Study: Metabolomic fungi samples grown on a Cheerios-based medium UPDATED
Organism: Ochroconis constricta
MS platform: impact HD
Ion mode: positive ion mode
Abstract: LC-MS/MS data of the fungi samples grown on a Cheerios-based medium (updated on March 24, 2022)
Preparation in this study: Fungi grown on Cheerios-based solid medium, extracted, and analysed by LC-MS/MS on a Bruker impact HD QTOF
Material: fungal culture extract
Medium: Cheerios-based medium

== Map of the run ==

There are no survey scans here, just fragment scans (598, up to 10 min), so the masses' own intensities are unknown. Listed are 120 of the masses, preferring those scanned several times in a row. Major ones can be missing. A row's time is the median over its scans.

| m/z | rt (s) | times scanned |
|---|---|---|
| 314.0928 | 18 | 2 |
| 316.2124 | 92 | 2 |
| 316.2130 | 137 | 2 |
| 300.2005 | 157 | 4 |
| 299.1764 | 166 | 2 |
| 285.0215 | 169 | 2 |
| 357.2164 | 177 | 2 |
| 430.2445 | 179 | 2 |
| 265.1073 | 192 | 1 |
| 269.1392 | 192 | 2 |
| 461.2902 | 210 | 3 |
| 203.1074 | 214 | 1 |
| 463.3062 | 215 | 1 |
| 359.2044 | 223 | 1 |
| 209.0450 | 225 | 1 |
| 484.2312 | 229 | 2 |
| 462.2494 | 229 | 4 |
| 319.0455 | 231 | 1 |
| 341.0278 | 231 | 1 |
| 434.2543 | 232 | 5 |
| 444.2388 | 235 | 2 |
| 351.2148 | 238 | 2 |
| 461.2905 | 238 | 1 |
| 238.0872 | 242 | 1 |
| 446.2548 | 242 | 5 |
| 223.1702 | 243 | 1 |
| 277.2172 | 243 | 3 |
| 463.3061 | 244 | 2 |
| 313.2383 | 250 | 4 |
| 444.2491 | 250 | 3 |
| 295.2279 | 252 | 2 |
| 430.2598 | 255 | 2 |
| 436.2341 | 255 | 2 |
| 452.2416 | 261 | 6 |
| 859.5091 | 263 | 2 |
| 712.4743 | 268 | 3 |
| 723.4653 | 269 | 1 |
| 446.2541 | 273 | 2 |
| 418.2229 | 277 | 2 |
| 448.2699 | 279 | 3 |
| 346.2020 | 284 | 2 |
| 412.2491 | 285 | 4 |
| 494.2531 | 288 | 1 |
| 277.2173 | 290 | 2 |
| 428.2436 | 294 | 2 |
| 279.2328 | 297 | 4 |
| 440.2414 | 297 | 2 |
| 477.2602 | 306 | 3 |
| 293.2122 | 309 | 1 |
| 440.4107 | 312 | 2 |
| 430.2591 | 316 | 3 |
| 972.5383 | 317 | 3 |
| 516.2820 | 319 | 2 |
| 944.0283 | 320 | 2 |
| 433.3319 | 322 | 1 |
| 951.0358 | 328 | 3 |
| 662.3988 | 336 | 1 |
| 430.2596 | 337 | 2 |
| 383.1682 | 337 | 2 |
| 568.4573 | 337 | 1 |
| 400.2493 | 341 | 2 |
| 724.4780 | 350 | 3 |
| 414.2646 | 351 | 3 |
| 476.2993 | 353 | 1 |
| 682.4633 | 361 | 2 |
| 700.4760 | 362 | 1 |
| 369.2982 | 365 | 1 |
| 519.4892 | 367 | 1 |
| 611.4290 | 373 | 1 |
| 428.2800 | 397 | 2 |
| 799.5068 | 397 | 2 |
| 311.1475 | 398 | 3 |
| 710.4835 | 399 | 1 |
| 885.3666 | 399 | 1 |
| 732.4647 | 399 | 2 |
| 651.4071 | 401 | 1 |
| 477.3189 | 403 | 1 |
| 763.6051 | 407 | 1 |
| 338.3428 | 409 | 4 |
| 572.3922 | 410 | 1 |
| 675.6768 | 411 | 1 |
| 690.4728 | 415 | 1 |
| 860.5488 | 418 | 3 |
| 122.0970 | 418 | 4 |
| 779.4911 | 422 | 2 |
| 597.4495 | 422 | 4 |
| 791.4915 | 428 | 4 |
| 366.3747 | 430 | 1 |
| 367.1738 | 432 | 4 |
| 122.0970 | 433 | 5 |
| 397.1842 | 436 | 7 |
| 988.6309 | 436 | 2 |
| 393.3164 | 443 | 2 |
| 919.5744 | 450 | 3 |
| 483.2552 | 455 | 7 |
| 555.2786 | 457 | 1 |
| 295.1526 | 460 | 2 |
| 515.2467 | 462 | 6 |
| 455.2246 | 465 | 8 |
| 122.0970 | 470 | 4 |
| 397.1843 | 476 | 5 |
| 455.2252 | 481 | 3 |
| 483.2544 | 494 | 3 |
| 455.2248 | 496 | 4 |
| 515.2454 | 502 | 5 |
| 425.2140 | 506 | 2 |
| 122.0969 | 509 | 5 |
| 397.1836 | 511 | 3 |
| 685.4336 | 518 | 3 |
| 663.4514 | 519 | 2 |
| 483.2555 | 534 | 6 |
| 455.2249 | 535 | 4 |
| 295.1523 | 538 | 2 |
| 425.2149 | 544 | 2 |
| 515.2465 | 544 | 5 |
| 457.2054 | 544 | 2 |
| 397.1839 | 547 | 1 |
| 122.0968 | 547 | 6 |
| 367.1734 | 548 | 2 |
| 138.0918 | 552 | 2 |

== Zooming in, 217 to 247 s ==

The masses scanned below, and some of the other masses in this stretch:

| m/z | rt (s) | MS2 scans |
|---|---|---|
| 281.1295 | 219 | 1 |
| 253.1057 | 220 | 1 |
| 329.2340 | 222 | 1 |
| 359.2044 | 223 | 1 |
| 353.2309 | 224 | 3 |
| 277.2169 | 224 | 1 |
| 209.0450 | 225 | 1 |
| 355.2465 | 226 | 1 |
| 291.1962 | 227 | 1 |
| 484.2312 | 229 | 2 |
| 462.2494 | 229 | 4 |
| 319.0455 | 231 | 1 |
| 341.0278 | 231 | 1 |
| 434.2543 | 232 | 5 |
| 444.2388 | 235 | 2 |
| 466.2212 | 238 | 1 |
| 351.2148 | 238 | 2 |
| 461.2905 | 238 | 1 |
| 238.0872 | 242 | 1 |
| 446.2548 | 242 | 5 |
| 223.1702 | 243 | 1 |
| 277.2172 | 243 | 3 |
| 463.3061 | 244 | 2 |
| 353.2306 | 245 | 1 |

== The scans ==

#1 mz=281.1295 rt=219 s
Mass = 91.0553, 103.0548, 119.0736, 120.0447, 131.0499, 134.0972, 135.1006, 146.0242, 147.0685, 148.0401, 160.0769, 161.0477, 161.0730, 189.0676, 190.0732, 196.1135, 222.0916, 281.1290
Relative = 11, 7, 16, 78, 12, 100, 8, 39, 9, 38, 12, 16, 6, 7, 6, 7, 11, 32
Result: C17H16N2O2, seen as [M+H]+. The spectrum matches cyclopeptine, CN1C(=O)c2ccccc2NC(=O)C1Cc1ccccc1 (MSI level 2). Regioisomers cannot be ruled out by MS2.
Peak assignments: m/z 91.0553 C7H7+ benzyl/tropylium | m/z 103.0548 C8H7+ | m/z 119.0736 C8H9N+• | m/z 120.0447 C7H6NO+ | m/z 131.0499 C9H7O+ | m/z 134.0972 C9H12N+ | m/z 148.0401 C8H6NO2+ | m/z 160.0769 C10H10NO+ | m/z 161.0477 C9H7NO2+• | m/z 189.0676 C10H9N2O2+ from *C1C(=O)Nc2ccccc2C(=O)N1C | m/z 196.1135 C14H14N+ | m/z 281.1290 precursor

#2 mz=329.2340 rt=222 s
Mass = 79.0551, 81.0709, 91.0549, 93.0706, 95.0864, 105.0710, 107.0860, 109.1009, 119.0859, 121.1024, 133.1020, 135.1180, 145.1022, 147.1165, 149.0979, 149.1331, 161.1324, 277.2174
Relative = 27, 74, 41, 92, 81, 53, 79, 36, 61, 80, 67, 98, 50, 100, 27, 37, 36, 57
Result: C18H33O5+; most likely C18H32O5 as [M+H]+. No structure assigned. Estimated probability 0.71.
Peak assignments: m/z 79.0551 C6H7+ | m/z 81.0709 C6H9+ | m/z 91.0549 C7H7+ | m/z 93.0706 C7H9+ | m/z 95.0864 C7H11+ | m/z 105.0710 C8H9+ | m/z 107.0860 C8H11+ | m/z 109.1009 C8H13+ | m/z 119.0859 C9H11+ | m/z 121.1024 C9H13+ | m/z 133.1020 C10H13+ | m/z 135.1180 C10H15+ | m/z 145.1022 C11H13+ | m/z 149.0979 C10H13O+ | m/z 149.1331 C11H17+ | m/z 161.1324 C12H17+

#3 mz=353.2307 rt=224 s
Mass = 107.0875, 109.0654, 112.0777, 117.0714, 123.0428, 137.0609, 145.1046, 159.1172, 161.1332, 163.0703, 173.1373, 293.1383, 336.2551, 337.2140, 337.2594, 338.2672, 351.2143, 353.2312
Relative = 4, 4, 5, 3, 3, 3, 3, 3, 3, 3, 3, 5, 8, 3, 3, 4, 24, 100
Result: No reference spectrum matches. Formula: undetermined. Low-mass fragments fit 161.1332 C12H17+, 159.1172 C12H15+, 109.0654 C7H9O+.

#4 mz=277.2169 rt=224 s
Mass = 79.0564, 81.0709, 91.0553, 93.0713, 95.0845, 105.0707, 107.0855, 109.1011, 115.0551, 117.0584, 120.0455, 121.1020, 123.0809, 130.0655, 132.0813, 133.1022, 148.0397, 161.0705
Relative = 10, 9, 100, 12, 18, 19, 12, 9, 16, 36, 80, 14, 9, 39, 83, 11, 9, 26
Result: Tentative composition C18H29O2+. Some main peaks are unassigned, so the spectrum may be mixed.

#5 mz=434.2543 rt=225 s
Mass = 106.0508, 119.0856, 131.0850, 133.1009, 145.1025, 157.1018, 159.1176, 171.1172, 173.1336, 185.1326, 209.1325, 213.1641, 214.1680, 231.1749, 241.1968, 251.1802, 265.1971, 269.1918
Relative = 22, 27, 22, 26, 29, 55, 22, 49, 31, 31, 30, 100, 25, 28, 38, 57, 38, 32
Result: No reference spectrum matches. Formula: undetermined. Mass differences fit C8H13NO5 to 231.1749. Low-mass fragments fit 173.1336 C13H17+, 171.1172 C13H15+, 159.1176 C12H15+, 157.1018 C12H13+, 145.1025 C11H13+, 119.0856 C9H11+, 106.0508 C3H8NO3+.

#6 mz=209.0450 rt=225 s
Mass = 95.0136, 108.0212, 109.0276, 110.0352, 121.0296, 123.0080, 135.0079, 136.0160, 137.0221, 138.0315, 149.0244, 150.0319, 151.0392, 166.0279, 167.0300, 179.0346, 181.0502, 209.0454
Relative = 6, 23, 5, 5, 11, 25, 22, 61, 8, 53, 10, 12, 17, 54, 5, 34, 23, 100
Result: Ion formula C10H9O5+; adduct and structure open. Estimated probability 1.00.
Possible structures (probability): 5,6-dimethoxy-1-benzofuran-4,7-dione, COC1=C(OC)C(=O)c2occc2C1=O as [M+H]+ (0.10) | COC(=O)c1cc(O)cc(OC)c1C(=O)O as [M+H-H2O]+ (in silico) (0.09) | 4,6-dimethoxy-1-benzofuran-2,3-dione, COc1cc(OC)c2c(c1)OC(=O)C2=O as [M+H]+ (0.06) | none of these (0.75)
Peak assignments: m/z 95.0136 C5H3O2+ | m/z 108.0212 C6H4O2+• | m/z 121.0296 C7H5O2+ | m/z 136.0160 C7H4O3+• | m/z 138.0315 C7H6O3+• | m/z 149.0244 C8H5O3+ | m/z 150.0319 C8H6O3+• | m/z 151.0392 C8H7O3+ | m/z 166.0279 C8H6O4+• | m/z 179.0346 C9H7O4+ | m/z 181.0502 C9H9O4+ | m/z 209.0454 precursor

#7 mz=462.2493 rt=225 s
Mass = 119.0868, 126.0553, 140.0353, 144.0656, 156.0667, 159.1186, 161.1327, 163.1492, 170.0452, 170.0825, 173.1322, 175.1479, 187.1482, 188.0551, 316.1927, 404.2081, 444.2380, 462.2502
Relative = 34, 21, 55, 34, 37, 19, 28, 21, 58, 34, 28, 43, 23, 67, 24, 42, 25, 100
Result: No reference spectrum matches. Formula: undetermined. Mass differences fit C6H10O4 to 316.1927. Low-mass fragments fit 170.0825 C8H12NO3+, 163.1492 C12H19+, 161.1327 C12H17+, 156.0667 C7H10NO3+, 140.0353 C6H6NO3+, 119.0868 C9H11+.

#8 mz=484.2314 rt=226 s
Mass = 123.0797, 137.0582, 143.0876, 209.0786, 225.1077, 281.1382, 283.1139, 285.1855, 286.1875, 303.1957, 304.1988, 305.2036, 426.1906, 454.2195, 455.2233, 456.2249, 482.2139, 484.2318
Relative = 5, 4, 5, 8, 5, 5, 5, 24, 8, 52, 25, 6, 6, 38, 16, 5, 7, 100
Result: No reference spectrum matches. Formula: undetermined.

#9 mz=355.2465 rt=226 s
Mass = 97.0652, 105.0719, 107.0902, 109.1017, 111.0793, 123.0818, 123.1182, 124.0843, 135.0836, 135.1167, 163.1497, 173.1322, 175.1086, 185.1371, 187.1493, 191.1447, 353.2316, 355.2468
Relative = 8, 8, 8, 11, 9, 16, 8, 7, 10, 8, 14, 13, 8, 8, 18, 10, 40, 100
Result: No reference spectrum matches. Formula: undetermined. Low-mass fragments fit 163.1497 C12H19+, 123.1182 C9H15+, 123.0818 C8H11O+, 109.1017 C8H13+, 97.0652 C6H9O+.

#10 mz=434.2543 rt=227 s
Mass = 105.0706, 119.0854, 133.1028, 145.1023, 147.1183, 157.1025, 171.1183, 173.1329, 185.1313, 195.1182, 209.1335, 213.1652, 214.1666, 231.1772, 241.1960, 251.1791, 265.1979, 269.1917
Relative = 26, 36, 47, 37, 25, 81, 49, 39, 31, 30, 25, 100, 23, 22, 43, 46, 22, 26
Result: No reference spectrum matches. Formula: undetermined. Low-mass fragments fit 173.1329 C13H17+, 171.1183 C13H15+, 157.1025 C12H13+, 147.1183 C11H15+, 145.1023 C11H13+, 105.0706 C8H9+.

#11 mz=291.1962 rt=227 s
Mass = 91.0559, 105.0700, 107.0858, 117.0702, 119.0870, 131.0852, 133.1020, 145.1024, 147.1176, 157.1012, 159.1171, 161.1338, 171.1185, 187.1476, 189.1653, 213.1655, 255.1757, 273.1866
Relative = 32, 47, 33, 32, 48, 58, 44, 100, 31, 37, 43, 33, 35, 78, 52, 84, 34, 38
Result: Ion formula C18H27O3+; adduct and structure open. Estimated probability 1.00.
Possible structures for C18H26O3 [M+H]+ (probability): CC1C=CC2CCCCC2C1C=CC1CC(O)CC(=O)O1 (in silico) (0.13) | none of these (0.87)
Peak assignments: m/z 105.0700 C8H9+ | m/z 107.0858 C8H11+ | m/z 117.0702 C9H9+ | m/z 119.0870 C9H11+ | m/z 133.1020 C10H13+ | m/z 145.1024 C11H13+ | m/z 147.1176 C11H15+ | m/z 157.1012 C12H13+ | m/z 159.1171 C12H15+ | m/z 161.1338 C12H17+ | m/z 171.1185 C13H15+ | m/z 189.1653 C14H21+ | m/z 213.1655 C16H21+ | m/z 255.1757 C18H23O+ | m/z 273.1866 C18H25O2+

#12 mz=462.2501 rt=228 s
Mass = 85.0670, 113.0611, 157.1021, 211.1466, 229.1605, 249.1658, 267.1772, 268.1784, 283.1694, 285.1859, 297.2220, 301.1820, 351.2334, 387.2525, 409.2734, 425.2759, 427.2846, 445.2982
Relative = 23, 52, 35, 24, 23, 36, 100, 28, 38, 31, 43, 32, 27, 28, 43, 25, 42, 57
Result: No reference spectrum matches. Formula: undetermined. Low-mass fragments fit 157.1021 C12H13+.

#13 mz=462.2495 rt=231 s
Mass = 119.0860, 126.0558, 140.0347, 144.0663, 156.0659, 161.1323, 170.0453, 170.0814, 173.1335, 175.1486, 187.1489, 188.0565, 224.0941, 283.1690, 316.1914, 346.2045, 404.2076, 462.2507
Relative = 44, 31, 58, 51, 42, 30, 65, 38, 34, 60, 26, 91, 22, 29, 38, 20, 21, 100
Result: Tentative composition C25H36NO7+. Another ion of the same compound would help confirm this. Estimated probability 0.71.
Peak assignments: m/z 119.0860 C9H11+ | m/z 126.0558 C6H8NO2+ | m/z 140.0347 C6H6NO3+ | m/z 144.0663 C6H10NO3+ | m/z 156.0659 C7H10NO3+ | m/z 170.0453 C7H8NO4+ | m/z 170.0814 C8H12NO3+ | m/z 173.1335 C13H17+ | m/z 175.1486 C13H19+ | m/z 187.1489 C14H19+ | m/z 188.0565 C7H10NO5+ | m/z 316.1914 C19H26NO3+ | m/z 346.2045 C20H28NO4+ | m/z 404.2076 C22H30NO6+ | m/z 462.2507 precursor

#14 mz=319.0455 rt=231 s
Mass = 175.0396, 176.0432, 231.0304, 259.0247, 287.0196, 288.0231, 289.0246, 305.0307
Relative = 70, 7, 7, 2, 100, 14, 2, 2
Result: Tentatively Lateropyrone, COC(=O)c1oc(=O)c2c(O)c3c(=O)cc(C)oc3cc2c1O (C15H10O8, [M+H]+). Estimated probability 0.61.
Possible structures for C15H10O8 [M+H]+ (probability): Lateropyrone, COC(=O)c1oc(=O)c2c(O)c3c(=O)cc(C)oc3cc2c1O (0.61) | COC(=O)c1c(C)c2c(=O)cc(O)c3c(O)oc(O)c(c1=O)c32 (0.25) | none of these (0.14)
Peak assignments: m/z 175.0396 C10H7O3+ | m/z 231.0304 C12H7O5+

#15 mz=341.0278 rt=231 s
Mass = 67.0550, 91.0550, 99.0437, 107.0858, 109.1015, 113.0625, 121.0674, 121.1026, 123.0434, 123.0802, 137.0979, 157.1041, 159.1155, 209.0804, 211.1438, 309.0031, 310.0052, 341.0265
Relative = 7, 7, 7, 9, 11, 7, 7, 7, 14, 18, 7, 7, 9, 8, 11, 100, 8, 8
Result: Elutes with scan 14, and the two masses fit one molecule, C15H10O8, as [M+H]+ there and [M+Na]+ here. So this ion is probably C15H10NaO8+.
Possible structures for C15H10O8 [M+Na]+ (probability): Lateropyrone, COC(=O)c1oc(=O)c2c(O)c3c(=O)cc(C)oc3cc2c1O (0.41) | 4-O-Carbomethoxylamellicolic anhydride, COC(=O)c1c(O)c2c3c(c(O)cc(O)c3c1C)C(=O)OC2=O (0.03) | none of these (0.56)
Peak assignments: m/z 91.0550 C7H7+ | m/z 341.0265 precursor

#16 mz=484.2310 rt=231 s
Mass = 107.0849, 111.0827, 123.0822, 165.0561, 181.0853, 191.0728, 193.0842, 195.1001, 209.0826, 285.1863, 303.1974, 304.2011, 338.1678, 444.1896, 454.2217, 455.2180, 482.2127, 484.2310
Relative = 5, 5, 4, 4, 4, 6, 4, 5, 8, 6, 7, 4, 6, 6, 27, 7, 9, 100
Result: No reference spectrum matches. Formula: undetermined. Mass differences fit CH2O to 454.2217.

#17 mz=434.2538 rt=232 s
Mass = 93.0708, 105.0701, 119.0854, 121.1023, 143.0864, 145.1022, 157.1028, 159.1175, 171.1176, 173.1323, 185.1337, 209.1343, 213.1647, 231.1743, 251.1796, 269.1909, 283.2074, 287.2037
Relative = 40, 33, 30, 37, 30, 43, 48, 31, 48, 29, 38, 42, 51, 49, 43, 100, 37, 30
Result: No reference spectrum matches. Formula: undetermined. Mass differences fit C8H13NO5 to 231.1743. Low-mass fragments fit 171.1176 C13H15+, 159.1175 C12H15+, 145.1022 C11H13+, 143.0864 C11H11+, 121.1023 C9H13+, 105.0701 C8H9+, 93.0708 C7H9+.

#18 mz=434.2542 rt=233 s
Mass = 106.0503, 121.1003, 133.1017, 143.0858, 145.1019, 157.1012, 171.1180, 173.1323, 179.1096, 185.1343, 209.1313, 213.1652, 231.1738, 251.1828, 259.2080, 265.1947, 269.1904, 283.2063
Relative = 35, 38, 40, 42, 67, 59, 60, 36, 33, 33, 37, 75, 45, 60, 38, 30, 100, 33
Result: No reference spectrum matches. Formula: undetermined. Mass differences fit C8H13NO5 to 231.1738. Low-mass fragments fit 171.1180 C13H15+, 145.1019 C11H13+, 143.0858 C11H11+, 133.1017 C10H13+, 106.0503 C3H8NO3+.

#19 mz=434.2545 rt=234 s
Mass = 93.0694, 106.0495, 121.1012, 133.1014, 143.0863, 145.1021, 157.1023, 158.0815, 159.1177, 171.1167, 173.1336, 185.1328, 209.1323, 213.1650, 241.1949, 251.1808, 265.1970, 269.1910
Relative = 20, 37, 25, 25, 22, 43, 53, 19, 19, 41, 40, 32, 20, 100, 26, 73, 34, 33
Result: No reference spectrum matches. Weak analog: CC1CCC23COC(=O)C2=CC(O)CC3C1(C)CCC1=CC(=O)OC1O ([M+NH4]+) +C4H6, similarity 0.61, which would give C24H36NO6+. Formula: undetermined. Low-mass fragments fit 173.1336 C13H17+, 159.1177 C12H15+, 157.1023 C12H13+, 145.1021 C11H13+, 143.0863 C11H11+, 133.1014 C10H13+, 121.1012 C9H13+.

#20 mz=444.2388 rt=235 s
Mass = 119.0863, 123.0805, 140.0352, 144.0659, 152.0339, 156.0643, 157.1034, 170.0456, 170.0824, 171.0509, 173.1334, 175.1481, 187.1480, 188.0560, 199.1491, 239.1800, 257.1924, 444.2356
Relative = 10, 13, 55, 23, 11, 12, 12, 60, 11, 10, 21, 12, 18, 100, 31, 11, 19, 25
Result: Tentative composition C25H34NO6+. Estimated probability 0.80.
Peak assignments: m/z 119.0863 C9H11+ | m/z 123.0805 C8H11O+ | m/z 140.0352 C6H6NO3+ | m/z 144.0659 C6H10NO3+ | m/z 170.0456 C7H8NO4+ | m/z 170.0824 C8H12NO3+ | m/z 173.1334 C13H17+ | m/z 188.0560 C7H10NO5+ | m/z 199.1491 C15H19+ | m/z 239.1800 C18H23+ | m/z 257.1924 C18H25O+ | m/z 444.2356 precursor

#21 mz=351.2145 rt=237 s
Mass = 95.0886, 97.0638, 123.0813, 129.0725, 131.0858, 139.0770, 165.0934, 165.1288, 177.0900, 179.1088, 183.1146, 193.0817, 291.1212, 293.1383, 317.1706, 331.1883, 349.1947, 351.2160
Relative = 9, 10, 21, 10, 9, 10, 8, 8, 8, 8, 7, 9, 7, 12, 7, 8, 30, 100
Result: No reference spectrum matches. Formula: undetermined. Low-mass fragments fit 165.1288 C11H17O+, 131.0858 C10H11+, 123.0813 C8H11O+.

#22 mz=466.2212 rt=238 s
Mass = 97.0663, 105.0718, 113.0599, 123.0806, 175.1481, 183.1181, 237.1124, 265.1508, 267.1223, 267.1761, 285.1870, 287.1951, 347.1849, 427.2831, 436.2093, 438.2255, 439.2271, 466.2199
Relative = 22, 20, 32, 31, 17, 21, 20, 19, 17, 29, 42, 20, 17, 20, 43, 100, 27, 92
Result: Tentative composition C25H33NNaO6+. Another ion of the same compound would help confirm this.

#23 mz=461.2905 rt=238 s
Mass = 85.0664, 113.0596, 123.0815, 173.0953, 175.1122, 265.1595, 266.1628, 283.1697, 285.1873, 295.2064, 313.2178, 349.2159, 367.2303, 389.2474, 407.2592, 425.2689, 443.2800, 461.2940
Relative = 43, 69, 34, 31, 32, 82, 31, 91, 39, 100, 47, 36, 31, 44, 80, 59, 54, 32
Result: Ion formula C27H41O6+; adduct and structure open. Estimated probability 0.99.
Peak assignments: m/z 113.0596 C6H9O2+ | m/z 123.0815 C8H11O+ | m/z 175.1122 C12H15O+ | m/z 283.1697 C19H23O2+ | m/z 285.1873 C19H25O2+ | m/z 295.2064 C21H27O+ | m/z 313.2178 C21H29O2+ | m/z 367.2303 C24H31O3+ | m/z 407.2592 C27H35O3+ | m/z 443.2800 C27H39O5+ | m/z 461.2940 precursor

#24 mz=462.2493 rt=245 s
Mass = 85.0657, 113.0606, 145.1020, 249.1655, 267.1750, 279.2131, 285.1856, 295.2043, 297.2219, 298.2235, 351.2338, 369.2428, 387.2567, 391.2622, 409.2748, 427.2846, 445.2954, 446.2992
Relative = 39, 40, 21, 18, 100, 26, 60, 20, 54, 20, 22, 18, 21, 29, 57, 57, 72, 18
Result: Tentative composition C25H36NO7+. Another ion of the same compound would help confirm this. Estimated probability 0.58.
Peak assignments: m/z 85.0657 C5H9O+ | m/z 113.0606 C6H9O2+ | m/z 145.1020 C11H13+ | m/z 249.1655 C19H21+ | m/z 267.1750 C19H23O+ | m/z 279.2131 C21H27+ | m/z 285.1856 C19H25O2+ | m/z 297.2219 C21H29O+ | m/z 351.2338 C24H31O2+ | m/z 387.2567 C24H35O4+

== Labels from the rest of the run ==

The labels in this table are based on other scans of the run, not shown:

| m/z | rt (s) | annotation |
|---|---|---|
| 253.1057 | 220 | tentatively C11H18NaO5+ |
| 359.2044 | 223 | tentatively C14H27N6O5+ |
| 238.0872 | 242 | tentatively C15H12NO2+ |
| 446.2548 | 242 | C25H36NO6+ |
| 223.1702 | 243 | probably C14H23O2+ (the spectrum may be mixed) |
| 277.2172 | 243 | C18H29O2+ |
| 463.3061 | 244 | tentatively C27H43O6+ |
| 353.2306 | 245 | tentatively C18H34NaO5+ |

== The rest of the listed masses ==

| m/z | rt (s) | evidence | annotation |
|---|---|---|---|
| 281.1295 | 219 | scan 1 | putatively cyclopeptine, C17H16N2O2 [M+H]+ |
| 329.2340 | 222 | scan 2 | probably C18H32O5 [M+H]+ |
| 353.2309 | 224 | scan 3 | not assigned |
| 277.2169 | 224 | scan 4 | tentatively C18H29O2+ (the spectrum may be mixed) |
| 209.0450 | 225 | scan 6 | C10H9O5+ |
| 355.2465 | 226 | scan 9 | not assigned |
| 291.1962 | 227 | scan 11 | C18H27O3+ |
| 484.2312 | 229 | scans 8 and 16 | not assigned |
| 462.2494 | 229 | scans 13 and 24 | tentatively C25H36NO7+ |
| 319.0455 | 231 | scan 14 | tentatively Lateropyrone, C15H10O8 [M+H]+ |
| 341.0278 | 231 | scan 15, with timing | probably [M+Na]+ of the molecule that gives 319.0455 (tentatively Lateropyrone) |
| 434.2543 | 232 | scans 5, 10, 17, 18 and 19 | not assigned |
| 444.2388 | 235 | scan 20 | tentatively C25H34NO6+ |
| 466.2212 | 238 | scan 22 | tentatively C25H33NNaO6+ |
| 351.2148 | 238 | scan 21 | not assigned |
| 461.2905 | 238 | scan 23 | C27H41O6+ |

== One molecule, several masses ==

- At 231 s, 2 masses probably come from one molecule, tentatively Lateropyrone (C15H10O8): 319.0455 [M+H]+ and 341.0278 [M+Na]+.